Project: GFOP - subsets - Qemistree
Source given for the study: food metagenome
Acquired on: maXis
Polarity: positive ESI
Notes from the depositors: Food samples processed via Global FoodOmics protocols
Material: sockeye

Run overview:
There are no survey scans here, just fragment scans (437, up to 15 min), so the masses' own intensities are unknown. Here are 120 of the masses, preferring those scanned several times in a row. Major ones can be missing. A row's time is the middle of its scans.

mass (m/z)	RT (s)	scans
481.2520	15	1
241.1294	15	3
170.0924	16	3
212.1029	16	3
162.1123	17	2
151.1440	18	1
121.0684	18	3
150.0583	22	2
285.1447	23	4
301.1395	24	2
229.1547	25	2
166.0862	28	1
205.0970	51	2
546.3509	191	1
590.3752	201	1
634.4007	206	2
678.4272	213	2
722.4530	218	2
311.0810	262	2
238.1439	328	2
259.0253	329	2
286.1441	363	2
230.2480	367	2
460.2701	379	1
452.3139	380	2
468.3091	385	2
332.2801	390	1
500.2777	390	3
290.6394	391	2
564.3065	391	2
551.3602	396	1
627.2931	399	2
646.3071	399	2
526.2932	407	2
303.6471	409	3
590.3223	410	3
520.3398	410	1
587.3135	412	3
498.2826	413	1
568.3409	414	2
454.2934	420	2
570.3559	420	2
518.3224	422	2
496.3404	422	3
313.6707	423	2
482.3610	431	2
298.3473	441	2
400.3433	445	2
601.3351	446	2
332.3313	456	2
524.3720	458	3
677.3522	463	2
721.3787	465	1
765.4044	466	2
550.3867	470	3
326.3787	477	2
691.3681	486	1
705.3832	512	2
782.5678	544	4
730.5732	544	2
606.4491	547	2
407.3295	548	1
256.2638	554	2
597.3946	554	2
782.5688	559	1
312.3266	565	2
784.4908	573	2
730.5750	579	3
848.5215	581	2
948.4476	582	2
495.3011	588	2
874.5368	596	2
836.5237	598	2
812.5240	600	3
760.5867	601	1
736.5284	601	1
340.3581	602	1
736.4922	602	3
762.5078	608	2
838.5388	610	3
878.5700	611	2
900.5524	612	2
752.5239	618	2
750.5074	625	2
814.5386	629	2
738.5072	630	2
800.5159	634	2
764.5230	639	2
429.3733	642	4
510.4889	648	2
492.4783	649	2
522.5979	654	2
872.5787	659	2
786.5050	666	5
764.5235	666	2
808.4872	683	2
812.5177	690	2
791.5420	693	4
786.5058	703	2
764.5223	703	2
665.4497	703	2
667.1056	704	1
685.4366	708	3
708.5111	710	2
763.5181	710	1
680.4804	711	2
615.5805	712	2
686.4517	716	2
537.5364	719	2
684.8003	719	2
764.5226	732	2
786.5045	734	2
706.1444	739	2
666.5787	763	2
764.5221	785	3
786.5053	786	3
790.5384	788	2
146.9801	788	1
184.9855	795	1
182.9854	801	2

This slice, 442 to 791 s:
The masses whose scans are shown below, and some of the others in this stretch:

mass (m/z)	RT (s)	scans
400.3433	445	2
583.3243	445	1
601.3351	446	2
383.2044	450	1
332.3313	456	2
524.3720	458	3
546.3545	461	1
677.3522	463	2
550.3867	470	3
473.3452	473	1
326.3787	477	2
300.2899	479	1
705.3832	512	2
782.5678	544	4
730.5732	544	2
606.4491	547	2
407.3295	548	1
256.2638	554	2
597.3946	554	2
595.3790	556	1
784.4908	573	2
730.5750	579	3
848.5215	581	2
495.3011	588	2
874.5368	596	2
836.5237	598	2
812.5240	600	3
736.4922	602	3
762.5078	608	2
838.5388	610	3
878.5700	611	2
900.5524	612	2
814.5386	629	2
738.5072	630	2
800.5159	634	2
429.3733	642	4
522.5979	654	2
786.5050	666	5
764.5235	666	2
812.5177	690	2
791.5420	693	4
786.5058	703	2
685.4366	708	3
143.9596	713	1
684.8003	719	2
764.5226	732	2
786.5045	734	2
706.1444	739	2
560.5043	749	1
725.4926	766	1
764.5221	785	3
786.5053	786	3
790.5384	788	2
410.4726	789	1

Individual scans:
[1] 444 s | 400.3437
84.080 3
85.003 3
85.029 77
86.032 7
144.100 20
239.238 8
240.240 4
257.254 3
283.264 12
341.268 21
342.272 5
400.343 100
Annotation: The ion is C23H46NO4+. Estimated probability 1.00.
Peak assignments:
- 85.029 = C4H5O2+
- 239.238 = C16H31O+
- 283.264 = C18H35O2+
- 400.343 = C23H46NO4+ (precursor)

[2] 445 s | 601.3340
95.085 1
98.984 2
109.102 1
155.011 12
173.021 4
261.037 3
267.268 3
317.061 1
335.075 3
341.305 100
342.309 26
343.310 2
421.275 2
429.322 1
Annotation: Probably LPI 18:0, C27H53O12P, as [M+H]+. Estimated probability 0.78.
Peak assignments:
- 155.011 = C3H8O5P+
- 341.305 = C21H41O3+

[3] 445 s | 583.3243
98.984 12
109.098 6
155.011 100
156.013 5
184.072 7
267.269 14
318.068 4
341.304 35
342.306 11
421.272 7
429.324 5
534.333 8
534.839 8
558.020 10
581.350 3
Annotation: Probably LPI 18:0, C27H53O12P, as [M+H-H2O]+. Estimated probability 0.75.
Peak assignments:
- 98.984 = H4O4P+
- 155.011 = C3H8O5P+
- 267.269 = C18H35O+
- 421.272 = C21H42O6P+

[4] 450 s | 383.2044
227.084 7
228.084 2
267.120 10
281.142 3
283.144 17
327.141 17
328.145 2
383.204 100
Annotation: Tentatively Tributyl citrate, CCCCOC(=O)CC(O)(CC(=O)OCCCC)C(=O)OCCCC (C18H32O7, [M+Na]+).

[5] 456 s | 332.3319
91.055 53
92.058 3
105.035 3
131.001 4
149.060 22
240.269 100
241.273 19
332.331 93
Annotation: The ion is C23H42N+. Estimated probability 1.00.
Peak assignments:
- 91.055 = C7H7+
- 240.269 = C16H34N+
- 332.331 = C23H42N+ (precursor)

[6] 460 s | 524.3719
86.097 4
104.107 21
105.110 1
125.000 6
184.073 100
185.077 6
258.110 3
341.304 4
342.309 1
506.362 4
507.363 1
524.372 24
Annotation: lysophosphatidylcholine; LPC 18:0; C26H54NO7P; [M+H]+.
Peak assignments:
- 104.107 = C5H14NO+
- 125.000 = C2H6O4P+
- 184.073 = C5H15NO4P+
- 506.362 = C26H53NO6P+
- 524.372 = C26H55NO7P+ (precursor)

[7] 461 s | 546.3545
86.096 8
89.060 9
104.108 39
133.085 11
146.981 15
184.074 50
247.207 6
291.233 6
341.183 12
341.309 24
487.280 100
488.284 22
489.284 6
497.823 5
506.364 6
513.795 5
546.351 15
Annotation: Comes out with scan 6, and together they fit one molecule, C26H54NO7P, as [M+H]+ there and [M+Na]+ here. Tentatively the lipid LPC 18:0 (C26H54NO7P, [M+Na]+). Estimated probability 0.52.
Peak assignments:
- 86.096 = C5H12N+
- 104.108 = C5H14NO+
- 146.981 = C2H5NaO4P+
- 341.309 = C24H39N+•
- 487.280 = C23H45NaO7P+
- 546.351 = C26H54NNaO7P+ (precursor)

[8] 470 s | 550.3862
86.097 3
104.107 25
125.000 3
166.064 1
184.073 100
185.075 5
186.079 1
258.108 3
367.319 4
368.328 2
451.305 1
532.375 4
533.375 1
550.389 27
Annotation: Level 3: LPC 20:1 | C28H56NO7P | [M+H]+.
Peak assignments:
- 104.107 = C5H14NO+
- 184.073 = C5H15NO4P+
- 550.389 = C28H57NO7P+ (precursor)

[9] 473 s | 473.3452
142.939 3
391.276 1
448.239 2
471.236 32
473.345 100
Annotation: The ion is C24H50NaO7+. Another ion of the same compound would help confirm this.

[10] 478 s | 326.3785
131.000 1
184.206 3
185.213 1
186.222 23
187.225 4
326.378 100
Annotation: [M]+ of C22H48N: Didecyl-dimethylammonium, CCCCCCCCCC[N+](C)(C)CCCCCCCCCC, or an isomer much like it. Estimated probability 0.96. Likely class: Organonitrogen compounds.
Peak assignments:
- 184.206 = C12H26N+
- 186.222 = C12H28N+
- 326.378 = C22H48N+ (precursor)

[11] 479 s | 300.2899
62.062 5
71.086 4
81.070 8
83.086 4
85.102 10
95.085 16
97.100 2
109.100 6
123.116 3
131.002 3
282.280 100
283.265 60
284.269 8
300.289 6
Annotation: Likely Palmitoylethanolamide, CCCCCCCCCCCCCCCC(=O)NCCO or a close isomer (C18H37NO2, [M+H]+). Estimated probability 0.74.
Peak assignments:
- 71.086 = C5H11+
- 81.070 = C6H9+
- 83.086 = C6H11+
- 85.102 = C6H13+
- 95.085 = C7H11+
- 282.280 = C18H36NO+
- 300.289 = C18H38NO2+ (precursor)

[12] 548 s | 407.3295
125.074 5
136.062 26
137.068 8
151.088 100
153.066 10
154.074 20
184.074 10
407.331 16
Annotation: Low-mass fragments fit 153.066 C7H9N2O2+, 136.062 C5H6N5+. Commonly read as 136.062 (protonated adenine), though other structures fit.

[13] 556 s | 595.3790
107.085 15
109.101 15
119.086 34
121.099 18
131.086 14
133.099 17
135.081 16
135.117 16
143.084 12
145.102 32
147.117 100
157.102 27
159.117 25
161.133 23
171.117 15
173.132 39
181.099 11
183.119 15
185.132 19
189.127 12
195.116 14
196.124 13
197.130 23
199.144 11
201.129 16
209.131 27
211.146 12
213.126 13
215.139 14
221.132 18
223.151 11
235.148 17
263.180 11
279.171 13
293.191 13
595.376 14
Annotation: Best ion formula, uncertain: C40H51O4+. Estimated probability 0.86. Likely class: Prenol lipids.
Peak assignments:
- 107.085 = C8H11+
- 109.101 = C8H13+
- 119.086 = C9H11+
- 131.086 = C10H11+
- 135.081 = C9H11O+
- 135.117 = C10H15+
- 145.102 = C11H13+
- 147.117 = C11H15+
- 157.102 = C12H13+
- 159.117 = C12H15+
- 161.133 = C12H17+
- 171.117 = C13H15+
- 173.132 = C13H17+
- 185.132 = C14H17+
- 189.127 = C13H17O+
- 195.116 = C15H15+
- 196.124 = C15H16+•
- 221.132 = C17H17+
- 235.148 = C18H19+
- 263.180 = C20H23+
- 293.191 = C21H25O+
- 595.376 = C40H51O4+ (precursor)

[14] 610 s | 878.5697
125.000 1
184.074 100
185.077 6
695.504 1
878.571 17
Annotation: Probably PC 44:12, C52H80NO8P, as [M+H]+. Estimated probability 0.83.
Peak assignments:
- 184.074 = C5H15NO4P+
- 878.571 = C52H81NO8P+ (precursor)

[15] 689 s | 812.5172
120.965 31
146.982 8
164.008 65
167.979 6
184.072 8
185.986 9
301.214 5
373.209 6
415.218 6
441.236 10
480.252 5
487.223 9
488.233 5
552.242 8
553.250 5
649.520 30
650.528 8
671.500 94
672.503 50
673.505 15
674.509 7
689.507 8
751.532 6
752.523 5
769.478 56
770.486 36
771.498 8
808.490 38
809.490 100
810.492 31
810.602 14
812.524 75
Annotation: The ion is C45H76NNaO8P+.

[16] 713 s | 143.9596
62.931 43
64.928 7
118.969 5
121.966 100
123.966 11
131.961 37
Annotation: Reads as inorganic or metal-containing ion. Estimated probability 0.80.

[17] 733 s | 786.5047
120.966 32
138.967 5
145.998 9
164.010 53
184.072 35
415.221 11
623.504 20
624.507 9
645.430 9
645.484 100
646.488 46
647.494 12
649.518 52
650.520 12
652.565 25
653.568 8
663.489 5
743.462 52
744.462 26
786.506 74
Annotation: The ion is C43H74NNaO8P+.

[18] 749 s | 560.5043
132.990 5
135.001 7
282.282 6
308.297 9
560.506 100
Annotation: Best ion formula, uncertain: C36H66NO3+.

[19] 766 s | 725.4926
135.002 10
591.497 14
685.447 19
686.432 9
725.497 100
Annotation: Best ion formula, uncertain: C41H72O8P+. The selected precursor is its M+2 isotope peak.

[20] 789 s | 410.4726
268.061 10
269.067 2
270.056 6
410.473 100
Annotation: Best ion formula, uncertain: C28H60N+.

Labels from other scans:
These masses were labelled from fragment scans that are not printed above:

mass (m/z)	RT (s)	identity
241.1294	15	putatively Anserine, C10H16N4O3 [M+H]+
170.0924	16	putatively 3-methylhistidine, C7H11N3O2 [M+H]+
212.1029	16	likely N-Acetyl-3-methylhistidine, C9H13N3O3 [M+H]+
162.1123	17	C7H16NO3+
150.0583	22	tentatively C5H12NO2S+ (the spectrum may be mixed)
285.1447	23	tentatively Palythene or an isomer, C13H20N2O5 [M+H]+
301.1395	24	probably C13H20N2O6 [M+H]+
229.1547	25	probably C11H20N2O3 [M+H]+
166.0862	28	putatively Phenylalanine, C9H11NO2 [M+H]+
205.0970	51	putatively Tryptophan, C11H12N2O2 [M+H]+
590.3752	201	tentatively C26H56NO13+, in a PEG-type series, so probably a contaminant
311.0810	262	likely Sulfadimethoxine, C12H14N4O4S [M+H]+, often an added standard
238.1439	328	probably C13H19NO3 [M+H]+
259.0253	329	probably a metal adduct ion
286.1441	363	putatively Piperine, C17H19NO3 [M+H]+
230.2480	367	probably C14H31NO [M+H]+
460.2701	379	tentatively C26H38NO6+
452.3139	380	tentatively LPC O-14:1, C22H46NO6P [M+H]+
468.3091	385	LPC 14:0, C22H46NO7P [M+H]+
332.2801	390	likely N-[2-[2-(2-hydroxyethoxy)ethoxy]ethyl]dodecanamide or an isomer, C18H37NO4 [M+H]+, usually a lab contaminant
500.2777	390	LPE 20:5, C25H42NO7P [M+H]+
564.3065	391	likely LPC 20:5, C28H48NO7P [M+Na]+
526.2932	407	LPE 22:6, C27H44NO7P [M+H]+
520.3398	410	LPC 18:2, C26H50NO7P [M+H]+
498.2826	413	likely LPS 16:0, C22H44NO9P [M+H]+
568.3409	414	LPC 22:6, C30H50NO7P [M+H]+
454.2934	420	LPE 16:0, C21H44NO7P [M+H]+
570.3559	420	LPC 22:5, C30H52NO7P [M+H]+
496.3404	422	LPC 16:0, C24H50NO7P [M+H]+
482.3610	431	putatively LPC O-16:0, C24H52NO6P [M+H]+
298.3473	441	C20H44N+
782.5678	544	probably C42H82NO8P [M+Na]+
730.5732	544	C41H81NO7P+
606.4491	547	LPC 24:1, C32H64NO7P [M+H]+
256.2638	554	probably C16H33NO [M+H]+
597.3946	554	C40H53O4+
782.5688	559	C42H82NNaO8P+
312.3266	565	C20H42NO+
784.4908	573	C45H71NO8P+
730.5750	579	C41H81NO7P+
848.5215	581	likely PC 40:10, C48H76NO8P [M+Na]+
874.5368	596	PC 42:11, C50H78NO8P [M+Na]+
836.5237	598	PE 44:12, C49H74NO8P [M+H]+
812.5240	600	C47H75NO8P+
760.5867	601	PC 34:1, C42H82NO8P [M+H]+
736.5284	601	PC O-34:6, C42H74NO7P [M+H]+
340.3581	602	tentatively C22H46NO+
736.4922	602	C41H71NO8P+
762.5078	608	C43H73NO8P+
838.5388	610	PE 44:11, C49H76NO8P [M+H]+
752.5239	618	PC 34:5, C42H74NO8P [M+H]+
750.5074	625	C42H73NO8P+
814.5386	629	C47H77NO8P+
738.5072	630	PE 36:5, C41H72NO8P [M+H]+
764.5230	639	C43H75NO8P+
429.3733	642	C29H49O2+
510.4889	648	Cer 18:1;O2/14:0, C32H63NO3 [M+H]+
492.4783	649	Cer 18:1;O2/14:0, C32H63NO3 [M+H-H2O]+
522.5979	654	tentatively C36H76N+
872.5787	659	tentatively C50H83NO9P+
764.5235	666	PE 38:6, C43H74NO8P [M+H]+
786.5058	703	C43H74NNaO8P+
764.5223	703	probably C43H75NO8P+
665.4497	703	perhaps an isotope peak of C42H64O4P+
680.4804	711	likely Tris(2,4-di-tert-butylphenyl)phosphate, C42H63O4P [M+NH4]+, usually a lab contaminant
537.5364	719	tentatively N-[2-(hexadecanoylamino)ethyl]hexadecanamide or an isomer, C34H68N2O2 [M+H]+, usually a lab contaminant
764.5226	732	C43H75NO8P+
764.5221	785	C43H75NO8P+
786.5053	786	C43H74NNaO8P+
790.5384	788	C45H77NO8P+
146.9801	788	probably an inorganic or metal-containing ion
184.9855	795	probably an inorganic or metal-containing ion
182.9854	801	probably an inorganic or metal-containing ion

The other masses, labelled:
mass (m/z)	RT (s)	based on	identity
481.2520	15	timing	probably [2M+H]+ of the molecule that gives 241.1294 (putatively Anserine)
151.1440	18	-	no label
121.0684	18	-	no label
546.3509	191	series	probably a PEG-type polymer or detergent, one of a series 44.026 Da apart in neutral mass
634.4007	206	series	probably a PEG-type polymer or detergent, one of a series 44.026 Da apart in neutral mass
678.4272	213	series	probably a PEG-type polymer or detergent, one of a series 44.026 Da apart in neutral mass
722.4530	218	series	probably a PEG-type polymer or detergent, one of a series 44.026 Da apart in neutral mass
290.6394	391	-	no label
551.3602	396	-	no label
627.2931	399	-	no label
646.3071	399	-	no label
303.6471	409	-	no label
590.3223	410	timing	probably [M+Na]+ of the molecule that gives 568.3409 (LPC 22:6)
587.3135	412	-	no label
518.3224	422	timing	probably [M+Na]+ of the molecule that gives 496.3404 (LPC 16:0)
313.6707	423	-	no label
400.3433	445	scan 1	C23H46NO4+
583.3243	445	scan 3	likely LPI 18:0, C27H53O12P [M+H-H2O]+
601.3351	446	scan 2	likely LPI 18:0, C27H53O12P [M+H]+
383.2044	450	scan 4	tentatively Tributyl citrate, C18H32O7 [M+Na]+, usually a lab contaminant
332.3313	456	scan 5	C23H42N+
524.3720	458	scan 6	LPC 18:0, C26H54NO7P [M+H]+
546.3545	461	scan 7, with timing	probably [M+Na]+ of the molecule that gives 524.3720 (LPC 18:0)
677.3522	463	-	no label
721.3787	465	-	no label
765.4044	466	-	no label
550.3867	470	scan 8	LPC 20:1, C28H56NO7P [M+H]+
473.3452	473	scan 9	probably C24H50NaO7+
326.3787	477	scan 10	Didecyl-dimethylammonium or an isomer, C22H48N [M]+, usually a lab contaminant
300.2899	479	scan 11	likely Palmitoylethanolamide or an isomer, C18H37NO2 [M+H]+
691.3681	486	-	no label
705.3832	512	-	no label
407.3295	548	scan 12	no label
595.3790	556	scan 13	tentatively C40H51O4+
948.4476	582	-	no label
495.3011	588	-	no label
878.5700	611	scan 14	likely PC 44:12, C52H80NO8P [M+H]+
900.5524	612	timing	probably [M+Na]+ of the molecule that gives 878.5700 (likely PC 44:12)
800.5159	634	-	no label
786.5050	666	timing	probably [M+Na]+ of the molecule that gives 764.5235 (PE 38:6)
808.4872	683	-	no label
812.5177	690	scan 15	probably C45H76NNaO8P+
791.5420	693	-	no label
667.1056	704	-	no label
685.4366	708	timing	probably [M+Na]+ of the molecule that gives 680.4804 (likely Tris(2,4-di-tert-butylphenyl)phosphate), usually a lab contaminant
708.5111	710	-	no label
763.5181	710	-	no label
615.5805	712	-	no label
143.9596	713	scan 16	probably an inorganic or metal-containing ion
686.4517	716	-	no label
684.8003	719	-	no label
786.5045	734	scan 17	probably C43H74NNaO8P+
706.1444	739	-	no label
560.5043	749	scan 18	tentatively C36H66NO3+
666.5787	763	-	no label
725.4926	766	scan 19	perhaps an isotope peak of C41H72O8P+
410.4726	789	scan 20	tentatively C28H60N+

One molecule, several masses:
- At 15 s, 2 masses probably come from one molecule, putatively Anserine (C10H16N4O3): 241.1294 [M+H]+ and 481.2520 [2M+H]+.
- At 414 s, 2 masses probably come from one molecule, LPC 22:6 (C30H50NO7P): 568.3409 [M+H]+ and 590.3223 [M+Na]+.
- At 422 s, 2 masses probably come from one molecule, LPC 16:0 (C24H50NO7P): 496.3404 [M+H]+ and 518.3224 [M+Na]+.
- At 458 s, 2 masses probably come from one molecule, LPC 18:0 (C26H54NO7P): 524.3720 [M+H]+ and 546.3545 [M+Na]+.
- At 611 s, 2 masses probably come from one molecule, likely PC 44:12 (C52H80NO8P): 878.5700 [M+H]+ and 900.5524 [M+Na]+.
- At 666 s, 2 masses probably come from one molecule, PE 38:6 (C43H74NO8P): 764.5235 [M+H]+ and 786.5050 [M+Na]+.
- At 711 s, 2 masses probably come from one molecule, likely Tris(2,4-di-tert-butylphenyl)phosphate (C42H63O4P), usually a lab contaminant: 680.4804 [M+NH4]+ and 685.4366 [M+Na]+.